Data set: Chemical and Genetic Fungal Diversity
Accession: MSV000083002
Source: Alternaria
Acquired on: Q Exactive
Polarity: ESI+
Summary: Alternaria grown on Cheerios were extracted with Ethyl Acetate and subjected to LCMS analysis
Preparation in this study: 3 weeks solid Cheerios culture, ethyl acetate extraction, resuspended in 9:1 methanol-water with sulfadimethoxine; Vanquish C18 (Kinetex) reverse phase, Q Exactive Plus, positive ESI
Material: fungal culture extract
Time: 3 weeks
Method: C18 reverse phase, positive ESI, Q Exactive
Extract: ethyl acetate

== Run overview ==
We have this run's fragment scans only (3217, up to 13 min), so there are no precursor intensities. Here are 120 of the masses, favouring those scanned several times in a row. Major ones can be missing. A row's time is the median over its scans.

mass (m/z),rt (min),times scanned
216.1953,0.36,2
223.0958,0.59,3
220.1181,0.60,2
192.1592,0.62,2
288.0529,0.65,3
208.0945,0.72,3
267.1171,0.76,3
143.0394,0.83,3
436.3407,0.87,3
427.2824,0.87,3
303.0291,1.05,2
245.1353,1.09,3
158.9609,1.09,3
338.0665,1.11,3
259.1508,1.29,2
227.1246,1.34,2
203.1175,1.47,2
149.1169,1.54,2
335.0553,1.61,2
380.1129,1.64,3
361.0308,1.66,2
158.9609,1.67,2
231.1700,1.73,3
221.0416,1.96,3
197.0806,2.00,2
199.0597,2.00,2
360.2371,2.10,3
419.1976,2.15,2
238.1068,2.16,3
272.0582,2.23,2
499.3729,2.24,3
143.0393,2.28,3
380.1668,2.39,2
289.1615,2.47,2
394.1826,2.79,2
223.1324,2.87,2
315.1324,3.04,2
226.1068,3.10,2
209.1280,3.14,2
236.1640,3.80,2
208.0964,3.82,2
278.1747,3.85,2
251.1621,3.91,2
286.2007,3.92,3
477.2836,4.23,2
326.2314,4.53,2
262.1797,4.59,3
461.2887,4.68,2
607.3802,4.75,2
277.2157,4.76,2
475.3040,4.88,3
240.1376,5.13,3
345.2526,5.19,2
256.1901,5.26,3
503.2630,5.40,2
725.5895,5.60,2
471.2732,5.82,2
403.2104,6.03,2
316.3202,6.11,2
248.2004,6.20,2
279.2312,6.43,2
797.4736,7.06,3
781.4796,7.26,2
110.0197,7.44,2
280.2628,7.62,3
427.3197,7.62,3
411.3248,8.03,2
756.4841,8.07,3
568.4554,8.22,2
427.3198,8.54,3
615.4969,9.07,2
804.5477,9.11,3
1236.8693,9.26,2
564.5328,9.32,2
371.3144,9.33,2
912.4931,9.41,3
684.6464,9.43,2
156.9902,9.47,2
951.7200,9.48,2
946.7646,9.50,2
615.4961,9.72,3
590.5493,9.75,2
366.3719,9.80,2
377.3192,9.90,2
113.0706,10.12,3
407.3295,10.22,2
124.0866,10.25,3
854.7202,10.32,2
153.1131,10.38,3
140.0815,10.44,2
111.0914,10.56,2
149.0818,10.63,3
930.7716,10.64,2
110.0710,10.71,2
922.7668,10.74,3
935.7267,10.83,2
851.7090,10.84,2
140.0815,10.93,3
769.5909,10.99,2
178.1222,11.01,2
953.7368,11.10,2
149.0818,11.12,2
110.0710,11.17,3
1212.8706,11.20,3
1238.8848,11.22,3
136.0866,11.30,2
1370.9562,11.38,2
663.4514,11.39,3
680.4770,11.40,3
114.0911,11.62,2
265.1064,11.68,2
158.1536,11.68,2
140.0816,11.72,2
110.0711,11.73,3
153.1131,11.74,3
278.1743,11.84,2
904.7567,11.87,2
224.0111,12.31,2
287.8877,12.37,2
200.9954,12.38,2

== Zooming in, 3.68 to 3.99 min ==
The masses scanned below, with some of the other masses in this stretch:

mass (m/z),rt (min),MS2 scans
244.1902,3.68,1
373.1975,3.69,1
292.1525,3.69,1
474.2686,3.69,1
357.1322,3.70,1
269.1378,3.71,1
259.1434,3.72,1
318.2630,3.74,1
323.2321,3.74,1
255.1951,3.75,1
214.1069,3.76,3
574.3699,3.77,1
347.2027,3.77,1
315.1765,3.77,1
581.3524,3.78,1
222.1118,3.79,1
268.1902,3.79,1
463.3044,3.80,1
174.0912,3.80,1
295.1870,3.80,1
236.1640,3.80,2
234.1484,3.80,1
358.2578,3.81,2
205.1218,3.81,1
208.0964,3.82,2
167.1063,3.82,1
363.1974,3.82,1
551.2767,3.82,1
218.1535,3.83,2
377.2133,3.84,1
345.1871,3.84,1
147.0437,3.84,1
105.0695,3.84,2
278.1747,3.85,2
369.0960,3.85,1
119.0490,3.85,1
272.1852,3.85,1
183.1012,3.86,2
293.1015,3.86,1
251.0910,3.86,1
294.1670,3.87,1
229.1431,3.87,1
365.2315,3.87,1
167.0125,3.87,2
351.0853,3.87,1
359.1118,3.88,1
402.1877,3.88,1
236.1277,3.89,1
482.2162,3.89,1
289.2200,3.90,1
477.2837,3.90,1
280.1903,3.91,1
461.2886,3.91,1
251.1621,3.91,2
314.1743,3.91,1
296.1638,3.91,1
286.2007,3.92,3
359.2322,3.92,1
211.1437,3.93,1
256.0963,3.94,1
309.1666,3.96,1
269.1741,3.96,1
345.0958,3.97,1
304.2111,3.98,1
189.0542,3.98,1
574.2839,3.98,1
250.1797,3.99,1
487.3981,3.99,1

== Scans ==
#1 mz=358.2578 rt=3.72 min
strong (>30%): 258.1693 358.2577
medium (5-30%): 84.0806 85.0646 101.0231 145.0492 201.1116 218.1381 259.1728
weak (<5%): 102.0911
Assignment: Likely formula C19H35NO5 ([M+H]+, ion C19H36NO5+). Confidence 0.99.
Structure candidates for C19H35NO5 [M+H]+, most likely first: CCCCOC(=O)CCC(=O)OCCN1C(C)(C)CC(O)CC1(C)C (in silico) (20%); CC(C)COC(=O)CCC(=O)OCCN1C(C)(C)CC(O)CC1(C)C (in silico) (3%); something else (77%)
Peaks: 84.0806: C5H10N+; 85.0646: C5H9O+; 101.0231: C4H5O3+; 102.0911: C5H12NO+; 145.0492: C6H9O4+; 201.1116: C10H17O4+; 218.1381: C10H20NO4+; 258.1693: C13H24NO4+; 358.2577: C19H36NO5+ precursor

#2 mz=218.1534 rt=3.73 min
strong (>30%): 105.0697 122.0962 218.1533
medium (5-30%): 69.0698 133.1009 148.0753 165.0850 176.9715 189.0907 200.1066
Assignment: Likely formula C14H19NO ([M+H]+, ion C14H20NO+). Confidence 0.83.
Peaks: 69.0698: C5H9+; 105.0697: C8H9+; 122.0962: C8H12N+; 133.1009: C10H13+; 148.0753: C9H10NO+; 218.1533: C14H20NO+ precursor

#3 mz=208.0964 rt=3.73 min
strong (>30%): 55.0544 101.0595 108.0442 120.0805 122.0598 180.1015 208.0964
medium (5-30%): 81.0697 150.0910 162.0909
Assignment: The ion is C11H14NO3+. Confidence 0.99.
Peaks: 55.0544: C4H7+; 81.0697: C6H9+; 101.0595: C5H9O2+; 108.0442: C6H6NO+; 120.0805: C8H10N+; 122.0598: C7H8NO+; 150.0910: C9H12NO+; 162.0909: C10H12NO+; 180.1015: C10H14NO2+; 208.0964: C11H14NO3+ precursor

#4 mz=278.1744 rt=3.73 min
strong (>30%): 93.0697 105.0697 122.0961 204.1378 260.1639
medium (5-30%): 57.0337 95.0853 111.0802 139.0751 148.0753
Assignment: Likely formula C16H23NO3 ([M+H]+, ion C16H24NO3+). Confidence 0.90.
Peaks: 57.0337: C3H5O+; 93.0697: C7H9+; 95.0853: C7H11+; 105.0697: C8H9+; 111.0802: C7H11O+; 122.0961: C8H12N+; 139.0751: C8H11O2+; 148.0753: C9H10NO+; 204.1378: C13H18NO+; 260.1639: C16H22NO2+

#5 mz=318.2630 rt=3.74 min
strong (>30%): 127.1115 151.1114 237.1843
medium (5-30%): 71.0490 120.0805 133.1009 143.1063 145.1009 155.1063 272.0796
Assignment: Likely formula C17H32O4 ([M+NH4]+, ion C17H36NO4+). Confidence 0.81.
Peaks: 71.0490: C4H7O+; 127.1115: C8H15O+; 133.1009: C10H13+; 143.1063: C8H15O2+; 145.1009: C11H13+; 151.1114: C10H15O+; 155.1063: C9H15O2+; 237.1843: C15H25O2+

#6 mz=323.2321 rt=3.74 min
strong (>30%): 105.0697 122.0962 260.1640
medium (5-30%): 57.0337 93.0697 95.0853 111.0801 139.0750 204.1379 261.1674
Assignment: Likely formula C18H27NO3 ([M+NH4]+, ion C18H31N2O3+). Confidence 0.98.
Peaks: 57.0337: C3H5O+; 93.0697: C7H9+; 95.0853: C7H11+; 105.0697: C8H9+; 111.0801: C7H11O+; 122.0962: C8H12N+; 139.0750: C8H11O2+; 204.1379: C13H18NO+; 260.1640: C16H22NO2+

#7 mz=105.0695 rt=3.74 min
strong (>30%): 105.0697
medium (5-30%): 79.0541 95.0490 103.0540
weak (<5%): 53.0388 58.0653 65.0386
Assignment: The ion is C8H9+. Possibly formed in the source.

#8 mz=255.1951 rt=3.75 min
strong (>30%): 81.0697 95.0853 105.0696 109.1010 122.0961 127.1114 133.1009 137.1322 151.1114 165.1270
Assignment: The ion is C15H27O3+. Confidence 1.00.
Peaks: 81.0697: C6H9+; 95.0853: C7H11+; 105.0696: C8H9+; 109.1010: C8H13+; 127.1114: C8H15O+; 133.1009: C10H13+; 137.1322: C10H17+; 151.1114: C10H15O+; 165.1270: C11H17O+

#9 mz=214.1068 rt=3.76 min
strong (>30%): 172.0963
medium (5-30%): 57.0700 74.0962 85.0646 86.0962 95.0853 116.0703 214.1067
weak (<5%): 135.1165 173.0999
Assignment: The ion is C10H16NO4+. Confidence 1.00.
Peaks: 57.0700: C4H9+; 74.0962: C4H12N+; 85.0646: C5H9O+; 86.0962: C5H12N+; 95.0853: C7H11+; 116.0703: C5H10NO2+; 172.0963: C8H14NO3+; 214.1067: C10H16NO4+ precursor

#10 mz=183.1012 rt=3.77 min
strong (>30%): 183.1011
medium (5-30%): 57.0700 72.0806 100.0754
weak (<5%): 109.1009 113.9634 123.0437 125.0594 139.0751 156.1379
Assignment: The ion is C10H15O3+.

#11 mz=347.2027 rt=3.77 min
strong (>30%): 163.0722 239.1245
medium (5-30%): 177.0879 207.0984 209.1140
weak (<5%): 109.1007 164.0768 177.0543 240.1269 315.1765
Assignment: Tentatively COCNc1nc(N(COC)COC)nc(N(COC)COC)n1 (C13H26N6O5, [M+H]+). Confidence 0.69. Likely class: Triazines.
Structure candidates for C13H26N6O5 [M+H]+, most likely first: COCNc1nc(N(COC)COC)nc(N(COC)COC)n1 (69%); something else (31%)
Peaks: 163.0722: C6H7N6+; 177.0879: C7H9N6+

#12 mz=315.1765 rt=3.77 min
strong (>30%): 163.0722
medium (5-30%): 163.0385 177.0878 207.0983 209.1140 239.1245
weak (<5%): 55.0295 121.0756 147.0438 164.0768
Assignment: The ion is C12H23N6O4+. This ion alone may not settle the call. Confidence 0.94.
Peaks: 163.0722: C6H7N6+; 209.1140: C8H13N6O+; 239.1245: C9H15N6O2+

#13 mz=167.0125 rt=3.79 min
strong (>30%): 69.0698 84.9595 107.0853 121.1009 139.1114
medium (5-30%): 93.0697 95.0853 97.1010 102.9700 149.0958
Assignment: Likely inorganic or metal-containing ion. A better scan would help confirm this. Confidence 0.78.

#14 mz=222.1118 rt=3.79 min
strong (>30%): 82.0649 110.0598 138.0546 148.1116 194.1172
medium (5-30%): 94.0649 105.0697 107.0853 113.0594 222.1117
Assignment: The ion is C12H16NO3+. Confidence 0.99.
Peaks: 82.0649: C5H8N+; 94.0649: C6H8N+; 105.0697: C8H9+; 107.0853: C8H11+; 110.0598: C6H8NO+; 113.0594: C6H9O2+; 138.0546: C7H8NO2+; 148.1116: C10H14N+; 194.1172: C11H16NO2+; 222.1117: C12H16NO3+ precursor

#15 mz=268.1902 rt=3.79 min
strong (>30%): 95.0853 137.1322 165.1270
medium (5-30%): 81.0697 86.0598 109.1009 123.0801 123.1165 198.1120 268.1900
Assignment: The ion is C15H26NO3+. Confidence 1.00.
Peaks: 81.0697: C6H9+; 86.0598: C4H8NO+; 95.0853: C7H11+; 109.1009: C8H13+; 123.0801: C8H11O+; 123.1165: C9H15+; 137.1322: C10H17+; 165.1270: C11H17O+; 198.1120: C10H16NO3+; 268.1900: C15H26NO3+ precursor

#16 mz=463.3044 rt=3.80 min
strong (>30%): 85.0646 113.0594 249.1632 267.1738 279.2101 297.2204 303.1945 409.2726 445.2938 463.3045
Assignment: The ion is C27H43O6+. Confidence 1.00.
Peaks: 85.0646: C5H9O+; 113.0594: C6H9O2+; 249.1632: C19H21+; 297.2204: C21H29O+; 303.1945: C19H27O3+; 409.2726: C27H37O3+; 445.2938: C27H41O5+; 463.3045: C27H43O6+ precursor

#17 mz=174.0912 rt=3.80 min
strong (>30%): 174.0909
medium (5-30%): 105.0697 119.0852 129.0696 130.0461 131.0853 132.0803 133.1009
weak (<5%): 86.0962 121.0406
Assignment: Likely formula C11H11NO ([M+H]+, ion C11H12NO+). Confidence 0.77.
Peaks: 105.0697: C8H9+; 119.0852: C9H11+; 129.0696: C10H9+; 131.0853: C10H11+; 132.0803: C9H10N+; 174.0909: C11H12NO+ precursor

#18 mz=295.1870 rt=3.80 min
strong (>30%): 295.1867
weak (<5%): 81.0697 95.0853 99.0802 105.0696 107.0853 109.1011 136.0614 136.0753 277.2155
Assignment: By mass alone: 136.0614 C5H6N5+, 109.1011 C8H13+, 99.0802 C6H11O+, 95.0853 C7H11+, 81.0697 C6H9+. Commonly read as 136.0614 (protonated adenine), though other structures fit.

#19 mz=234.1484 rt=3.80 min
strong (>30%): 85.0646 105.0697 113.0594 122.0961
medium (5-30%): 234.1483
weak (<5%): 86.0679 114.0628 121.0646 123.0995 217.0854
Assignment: The ion is C14H20NO2+. Confidence 1.00.
Peaks: 85.0646: C5H9O+; 105.0697: C8H9+; 113.0594: C6H9O2+; 122.0961: C8H12N+; 234.1483: C14H20NO2+ precursor

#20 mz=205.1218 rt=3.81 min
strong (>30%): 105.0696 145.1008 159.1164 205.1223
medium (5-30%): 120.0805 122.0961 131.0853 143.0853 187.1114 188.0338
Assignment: Mass differences fit H2O to 187.1114, CH2O2 to 159.1164, C2H4O2 to 145.1008. Candidate ion formulas, none certain: C13H17O2+ 0.93. Assuming C13H17O2+: peaks explained: 187.1114 C13H15O+, 159.1164 C12H15+, 145.1008 C11H13+, 143.0853 C11H11+, 131.0853 C10H11+, 105.0696 C8H9+.

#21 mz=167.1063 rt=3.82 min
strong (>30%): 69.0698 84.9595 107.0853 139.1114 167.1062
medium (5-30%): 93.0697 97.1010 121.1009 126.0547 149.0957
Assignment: The ion is C10H15O2+. Confidence 1.00.
Peaks: 69.0698: C5H9+; 93.0697: C7H9+; 97.1010: C7H13+; 107.0853: C8H11+; 139.1114: C9H15O+; 149.0957: C10H13O+; 167.1062: C10H15O2+ precursor

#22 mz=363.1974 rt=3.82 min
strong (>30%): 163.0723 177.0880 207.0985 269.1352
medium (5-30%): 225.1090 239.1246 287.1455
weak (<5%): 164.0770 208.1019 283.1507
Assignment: Likely formula C13H26N6O6 ([M+H]+, ion C13H27N6O6+). Confidence 0.94. Likely class: Organonitrogen compounds.
Structure candidates for C13H26N6O6 [M+H]+, most likely first: COCN(CO)c1nc(N(CO)COC)nc(N(COC)COC)n1 (46%); COCN(COC)c1nc(N(CO)CO)nc(N(COC)COC)n1 (23%); something else (31%)
Peaks: 163.0723: C6H7N6+; 177.0880: C7H9N6+; 269.1352: C10H17N6O3+; 287.1455: C10H19N6O4+

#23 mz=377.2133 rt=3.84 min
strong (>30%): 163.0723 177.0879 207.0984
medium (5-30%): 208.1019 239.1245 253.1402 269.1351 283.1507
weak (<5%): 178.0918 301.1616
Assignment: Level 2: C14H28N6O6 | [M+H]+ | COCN(CO)c1nc(N(COC)COC)nc(N(COC)COC)n1.
Peaks: 163.0723: C6H7N6+; 177.0879: C7H9N6+; 207.0984: C8H11N6O+; 283.1507: C11H19N6O3+; 301.1616: C11H21N6O4+

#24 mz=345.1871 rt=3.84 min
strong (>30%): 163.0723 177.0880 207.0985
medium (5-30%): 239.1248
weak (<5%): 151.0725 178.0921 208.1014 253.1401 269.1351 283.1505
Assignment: Comes out with scan 22, and together they fit one molecule, C13H26N6O6, as [M+H]+ there and [M+H-H2O]+ here. From this scan alone: Best ion formula, uncertain: C15H30NaO7+. This ion alone may not settle the call. Confidence 0.55.
Peaks: 239.1248: C11H20NaO4+; 269.1351: C12H22NaO5+

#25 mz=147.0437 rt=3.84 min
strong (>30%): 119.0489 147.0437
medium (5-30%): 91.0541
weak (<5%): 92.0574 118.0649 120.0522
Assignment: The ion is C9H7O2+. Confidence 1.00.
Peaks: 91.0541: C7H7+; 119.0489: C8H7O+; 147.0437: C9H7O2+ precursor

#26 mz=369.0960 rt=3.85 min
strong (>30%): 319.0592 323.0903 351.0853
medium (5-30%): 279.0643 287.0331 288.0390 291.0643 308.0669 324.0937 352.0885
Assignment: Likely formula C20H16O7 ([M+H]+, ion C20H17O7+). Confidence 0.99.
Peaks: 279.0643: C17H11O4+; 291.0643: C18H11O4+; 308.0669: C18H12O5+•; 319.0592: C19H11O5+; 323.0903: C19H15O5+; 351.0853: C20H15O6+

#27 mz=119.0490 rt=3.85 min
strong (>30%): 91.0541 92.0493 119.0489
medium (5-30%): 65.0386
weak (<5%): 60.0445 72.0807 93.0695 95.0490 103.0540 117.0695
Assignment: The ion is C8H7O+. Possibly formed in the source. Confidence 0.99.
Peaks: 65.0386: C5H5+; 91.0541: C7H7+; 119.0489: C8H7O+ precursor

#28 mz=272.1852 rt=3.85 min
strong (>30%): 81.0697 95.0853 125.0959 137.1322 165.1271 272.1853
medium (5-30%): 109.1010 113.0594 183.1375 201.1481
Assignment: The ion is C14H26NO4+. Confidence 0.99.
Peaks: 81.0697: C6H9+; 95.0853: C7H11+; 109.1010: C8H13+; 113.0594: C6H9O2+; 125.0959: C8H13O+; 137.1322: C10H17+; 165.1271: C11H17O+; 183.1375: C11H19O2+; 201.1481: C11H21O3+; 272.1853: C14H26NO4+ precursor

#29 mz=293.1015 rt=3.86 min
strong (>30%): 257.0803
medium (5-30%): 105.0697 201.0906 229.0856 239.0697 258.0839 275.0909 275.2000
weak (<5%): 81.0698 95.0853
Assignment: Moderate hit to Altenuene, COc1cc(O)c2c(c1)C1=CC(O)C(O)CC1(C)OC2=O; C15H16O6 as [M+H]+. The formula is firmer than the structure. Compound class: Organoheterocyclic compounds / Benzopyrans.
Peaks: 201.0906: C13H13O2+; 229.0856: C14H13O3+; 239.0697: C15H11O3+; 257.0803: C15H13O4+; 275.0909: C15H15O5+

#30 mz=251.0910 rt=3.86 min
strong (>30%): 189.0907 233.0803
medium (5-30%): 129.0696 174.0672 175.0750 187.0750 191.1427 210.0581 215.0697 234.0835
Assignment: Likely formula C13H14O5 ([M+H]+, ion C13H15O5+). Confidence 0.94.
Peaks: 129.0696: C10H9+; 174.0672: C11H10O2+•; 175.0750: C11H11O2+; 187.0750: C12H11O2+; 189.0907: C12H13O2+; 215.0697: C13H11O3+; 233.0803: C13H13O4+

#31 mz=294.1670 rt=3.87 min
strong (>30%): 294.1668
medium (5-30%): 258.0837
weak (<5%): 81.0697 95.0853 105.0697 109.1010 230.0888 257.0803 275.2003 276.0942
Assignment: The ion is C14H25NNaO4+. This ion alone may not settle the call.

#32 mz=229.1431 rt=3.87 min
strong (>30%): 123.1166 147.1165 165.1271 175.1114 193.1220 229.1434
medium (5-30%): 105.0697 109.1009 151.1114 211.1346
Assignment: A weak lead: FA 12:2;O2, C12H20O4, [M+H]+. Confidence 0.53.
Peaks: 105.0697: C8H9+; 109.1009: C8H13+; 123.1166: C9H15+; 147.1165: C11H15+; 151.1114: C10H15O+; 165.1271: C11H17O+; 175.1114: C12H15O+; 193.1220: C12H17O2+; 229.1434: C12H21O4+ precursor

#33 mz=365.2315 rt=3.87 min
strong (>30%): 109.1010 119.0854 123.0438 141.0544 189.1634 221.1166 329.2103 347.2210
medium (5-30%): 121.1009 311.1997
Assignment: The ion is C21H33O5+. Confidence 1.00.
Peaks: 109.1010: C8H13+; 119.0854: C9H11+; 123.0438: C7H7O2+; 141.0544: C7H9O3+; 189.1634: C14H21+; 221.1166: C13H17O3+; 311.1997: C21H27O2+; 329.2103: C21H29O3+; 347.2210: C21H31O4+

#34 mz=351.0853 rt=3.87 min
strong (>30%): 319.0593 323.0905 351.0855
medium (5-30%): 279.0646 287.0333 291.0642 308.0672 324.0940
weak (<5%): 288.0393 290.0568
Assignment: Comes out with scan 26, and the two masses fit one molecule, C20H16O7, as [M+H]+ there and [M+H-H2O]+ here. That would make the ion C20H15O6+.
Peaks: 279.0646: C17H11O4+; 291.0642: C18H11O4+; 308.0672: C18H12O5+•; 319.0593: C19H11O5+; 323.0905: C19H15O5+; 351.0855: C20H15O6+ precursor

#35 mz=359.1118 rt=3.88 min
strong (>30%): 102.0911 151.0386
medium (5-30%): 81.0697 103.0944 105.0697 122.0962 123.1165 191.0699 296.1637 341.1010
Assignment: Best ion formula, uncertain: C19H19O7+.

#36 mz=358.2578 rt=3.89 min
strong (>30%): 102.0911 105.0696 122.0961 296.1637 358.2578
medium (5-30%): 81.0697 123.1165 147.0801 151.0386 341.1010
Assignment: Best ion formula, uncertain: C19H36NO5+. Confidence 0.63.
Peaks: 81.0697: C6H9+; 102.0911: C5H12NO+; 105.0696: C8H9+; 122.0961: C8H12N+; 123.1165: C9H15+; 147.0801: C10H11O+; 151.0386: C8H7O3+; 358.2578: C19H36NO5+ precursor

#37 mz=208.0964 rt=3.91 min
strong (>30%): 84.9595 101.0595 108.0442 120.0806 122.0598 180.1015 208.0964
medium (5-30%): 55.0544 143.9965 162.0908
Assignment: The ion is C11H14NO3+. Confidence 0.99.
Structure candidates, most likely first: 5-[2-formyl-5-(hydroxymethyl)pyrrol-1-yl]pentanoic acid, O=Cc1ccc(CO)n1CCCCC(=O)O as [M+H-H2O]+ (in silico) (6%); CC(C)C1C(=O)OCc2ccc(C=O)n21 as [M+H]+ (6%); CC(CC(=O)O)Cn1c(C=O)ccc1CO as [M+H-H2O]+ (in silico) (3%); something else (85%)
Peaks: 55.0544: C4H7+; 101.0595: C5H9O2+; 108.0442: C6H6NO+; 120.0806: C8H10N+; 122.0598: C7H8NO+; 162.0908: C10H12NO+; 180.1015: C10H14NO2+; 208.0964: C11H14NO3+ precursor

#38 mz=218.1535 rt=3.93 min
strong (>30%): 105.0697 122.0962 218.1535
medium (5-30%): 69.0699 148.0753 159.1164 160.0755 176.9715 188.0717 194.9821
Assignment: Likely formula C14H19NO ([M+H]+, ion C14H20NO+). Confidence 0.84.
Peaks: 69.0699: C5H9+; 105.0697: C8H9+; 122.0962: C8H12N+; 148.0753: C9H10NO+; 159.1164: C12H15+; 160.0755: C10H10NO+; 218.1535: C14H20NO+ precursor

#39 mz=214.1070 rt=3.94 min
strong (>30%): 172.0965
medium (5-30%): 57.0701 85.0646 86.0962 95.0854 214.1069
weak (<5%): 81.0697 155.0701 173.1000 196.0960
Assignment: The ion is C10H16NO4+. Confidence 1.00.
Peaks: 57.0701: C4H9+; 81.0697: C6H9+; 85.0646: C5H9O+; 86.0962: C5H12N+; 95.0854: C7H11+; 172.0965: C8H14NO3+; 214.1069: C10H16NO4+ precursor

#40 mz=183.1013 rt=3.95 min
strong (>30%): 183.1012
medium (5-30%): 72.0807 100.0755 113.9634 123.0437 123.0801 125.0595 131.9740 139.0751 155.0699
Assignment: The ion is C10H15O3+. Confidence 0.98.
Peaks: 123.0437: C7H7O2+; 123.0801: C8H11O+; 125.0595: C7H9O2+; 139.0751: C8H11O2+; 155.0699: C8H11O3+; 183.1012: C10H15O3+ precursor

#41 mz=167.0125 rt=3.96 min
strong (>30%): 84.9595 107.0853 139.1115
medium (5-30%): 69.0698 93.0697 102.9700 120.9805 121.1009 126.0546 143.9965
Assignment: Likely calcium adduct ion: CaC5H7N2O2+. Confidence 0.54.

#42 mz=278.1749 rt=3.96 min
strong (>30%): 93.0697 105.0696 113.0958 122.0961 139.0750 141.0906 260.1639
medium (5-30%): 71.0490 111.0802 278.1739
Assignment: Likely formula C16H23NO3 ([M+H]+, ion C16H24NO3+). Confidence 0.89.
Peaks: 71.0490: C4H7O+; 93.0697: C7H9+; 105.0696: C8H9+; 111.0802: C7H11O+; 113.0958: C7H13O+; 122.0961: C8H12N+; 139.0750: C8H11O2+; 141.0906: C8H13O2+; 260.1639: C16H22NO2+; 278.1739: C16H24NO3+ precursor

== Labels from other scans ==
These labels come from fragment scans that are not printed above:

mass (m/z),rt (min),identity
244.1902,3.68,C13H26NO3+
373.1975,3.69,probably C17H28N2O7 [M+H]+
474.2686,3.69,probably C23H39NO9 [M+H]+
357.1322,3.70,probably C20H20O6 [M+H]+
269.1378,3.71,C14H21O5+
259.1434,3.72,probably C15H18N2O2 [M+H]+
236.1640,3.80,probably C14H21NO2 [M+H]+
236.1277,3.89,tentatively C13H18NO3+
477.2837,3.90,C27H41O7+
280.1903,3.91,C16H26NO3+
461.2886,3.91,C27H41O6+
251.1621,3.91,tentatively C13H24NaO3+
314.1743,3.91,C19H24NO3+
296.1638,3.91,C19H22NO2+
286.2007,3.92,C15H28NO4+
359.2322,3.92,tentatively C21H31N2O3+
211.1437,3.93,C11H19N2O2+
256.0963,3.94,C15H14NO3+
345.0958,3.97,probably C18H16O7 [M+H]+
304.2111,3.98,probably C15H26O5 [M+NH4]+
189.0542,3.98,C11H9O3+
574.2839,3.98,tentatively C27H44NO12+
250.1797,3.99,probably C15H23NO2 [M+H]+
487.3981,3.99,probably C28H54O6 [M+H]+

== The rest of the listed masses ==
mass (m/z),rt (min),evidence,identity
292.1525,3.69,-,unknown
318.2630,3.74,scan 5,probably C17H32O4 [M+NH4]+
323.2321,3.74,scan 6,probably C18H27NO3 [M+NH4]+
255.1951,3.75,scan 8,C15H27O3+
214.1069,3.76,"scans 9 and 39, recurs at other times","C10H16NO4+ (perhaps background, or a peak's tail)"
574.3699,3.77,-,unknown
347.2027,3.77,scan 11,"tentatively COCNc1nc(N(COC)COC)nc(N(COC)COC)n1, C13H26N6O5 [M+H]+, usually a lab contaminant"
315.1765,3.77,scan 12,probably C12H23N6O4+
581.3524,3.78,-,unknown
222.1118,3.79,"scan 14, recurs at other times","C12H16NO3+ (perhaps background, or a peak's tail)"
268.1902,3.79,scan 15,C15H26NO3+
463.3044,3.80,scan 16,C27H43O6+
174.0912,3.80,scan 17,probably C11H11NO [M+H]+
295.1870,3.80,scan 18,unknown
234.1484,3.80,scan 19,C14H20NO2+
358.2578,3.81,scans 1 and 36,probably C19H35NO5 [M+H]+
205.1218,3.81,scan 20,unknown
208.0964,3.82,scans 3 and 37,C11H14NO3+
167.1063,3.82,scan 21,C10H15O2+
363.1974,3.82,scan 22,probably C13H26N6O6 [M+H]+
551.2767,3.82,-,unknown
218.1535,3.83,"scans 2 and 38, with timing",probably [M+H-H2O]+ of the molecule that gives 236.1640 (C14H21NO2)
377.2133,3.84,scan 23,"putatively COCN(CO)c1nc(N(COC)COC)nc(N(COC)COC)n1, C14H28N6O6 [M+H]+, usually a lab contaminant"
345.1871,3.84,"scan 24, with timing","tentatively C15H30NaO7+, though it may just be [M+H-H2O]+ of the molecule that gives 363.1974 (C13H26N6O6)"
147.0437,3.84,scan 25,C9H7O2+
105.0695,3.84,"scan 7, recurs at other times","probably C8H9+ (perhaps background, or a peak's tail)"
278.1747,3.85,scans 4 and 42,probably C16H23NO3 [M+H]+
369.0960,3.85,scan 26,probably C20H16O7 [M+H]+
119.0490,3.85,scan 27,C8H7O+
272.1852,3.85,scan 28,C14H26NO4+
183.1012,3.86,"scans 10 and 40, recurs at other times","probably C10H15O3+ (perhaps background, or a peak's tail)"
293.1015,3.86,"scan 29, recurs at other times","tentatively Altenuene or an isomer, C15H16O6 [M+H]+ (perhaps background, or a peak's tail)"
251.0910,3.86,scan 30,probably C13H14O5 [M+H]+
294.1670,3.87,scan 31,probably C14H25NNaO4+
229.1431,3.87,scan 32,"tentatively FA 12:2;O2, C12H20O4 [M+H]+"
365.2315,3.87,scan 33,C21H33O5+
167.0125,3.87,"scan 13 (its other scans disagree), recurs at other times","probably an inorganic or metal-containing ion (perhaps background, or a peak's tail)"
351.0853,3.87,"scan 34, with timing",probably [M+H-H2O]+ of the molecule that gives 369.0960 (C20H16O7)
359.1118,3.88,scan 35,tentatively C19H19O7+
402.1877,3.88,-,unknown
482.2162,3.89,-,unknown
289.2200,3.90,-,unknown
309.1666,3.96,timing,probably [M+Na]+ of the molecule that gives 304.2111 (C15H26O5)
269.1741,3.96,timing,probably [M+H-H2O]+ of the molecule that gives 304.2111 (C15H26O5)

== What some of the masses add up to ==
- At 3.80 min, 2 masses probably come from one molecule, C14H21NO2: 236.1640 [M+H]+ and 218.1535 [M+H-H2O]+.
- At 3.85 min, 2 masses probably come from one molecule, C20H16O7: 369.0960 [M+H]+ and 351.0853 [M+H-H2O]+.
- At 3.98 min, 3 masses probably come from one molecule, C15H26O5: 304.2111 [M+NH4]+, 309.1666 [M+Na]+ and 269.1741 [M+H-H2O]+.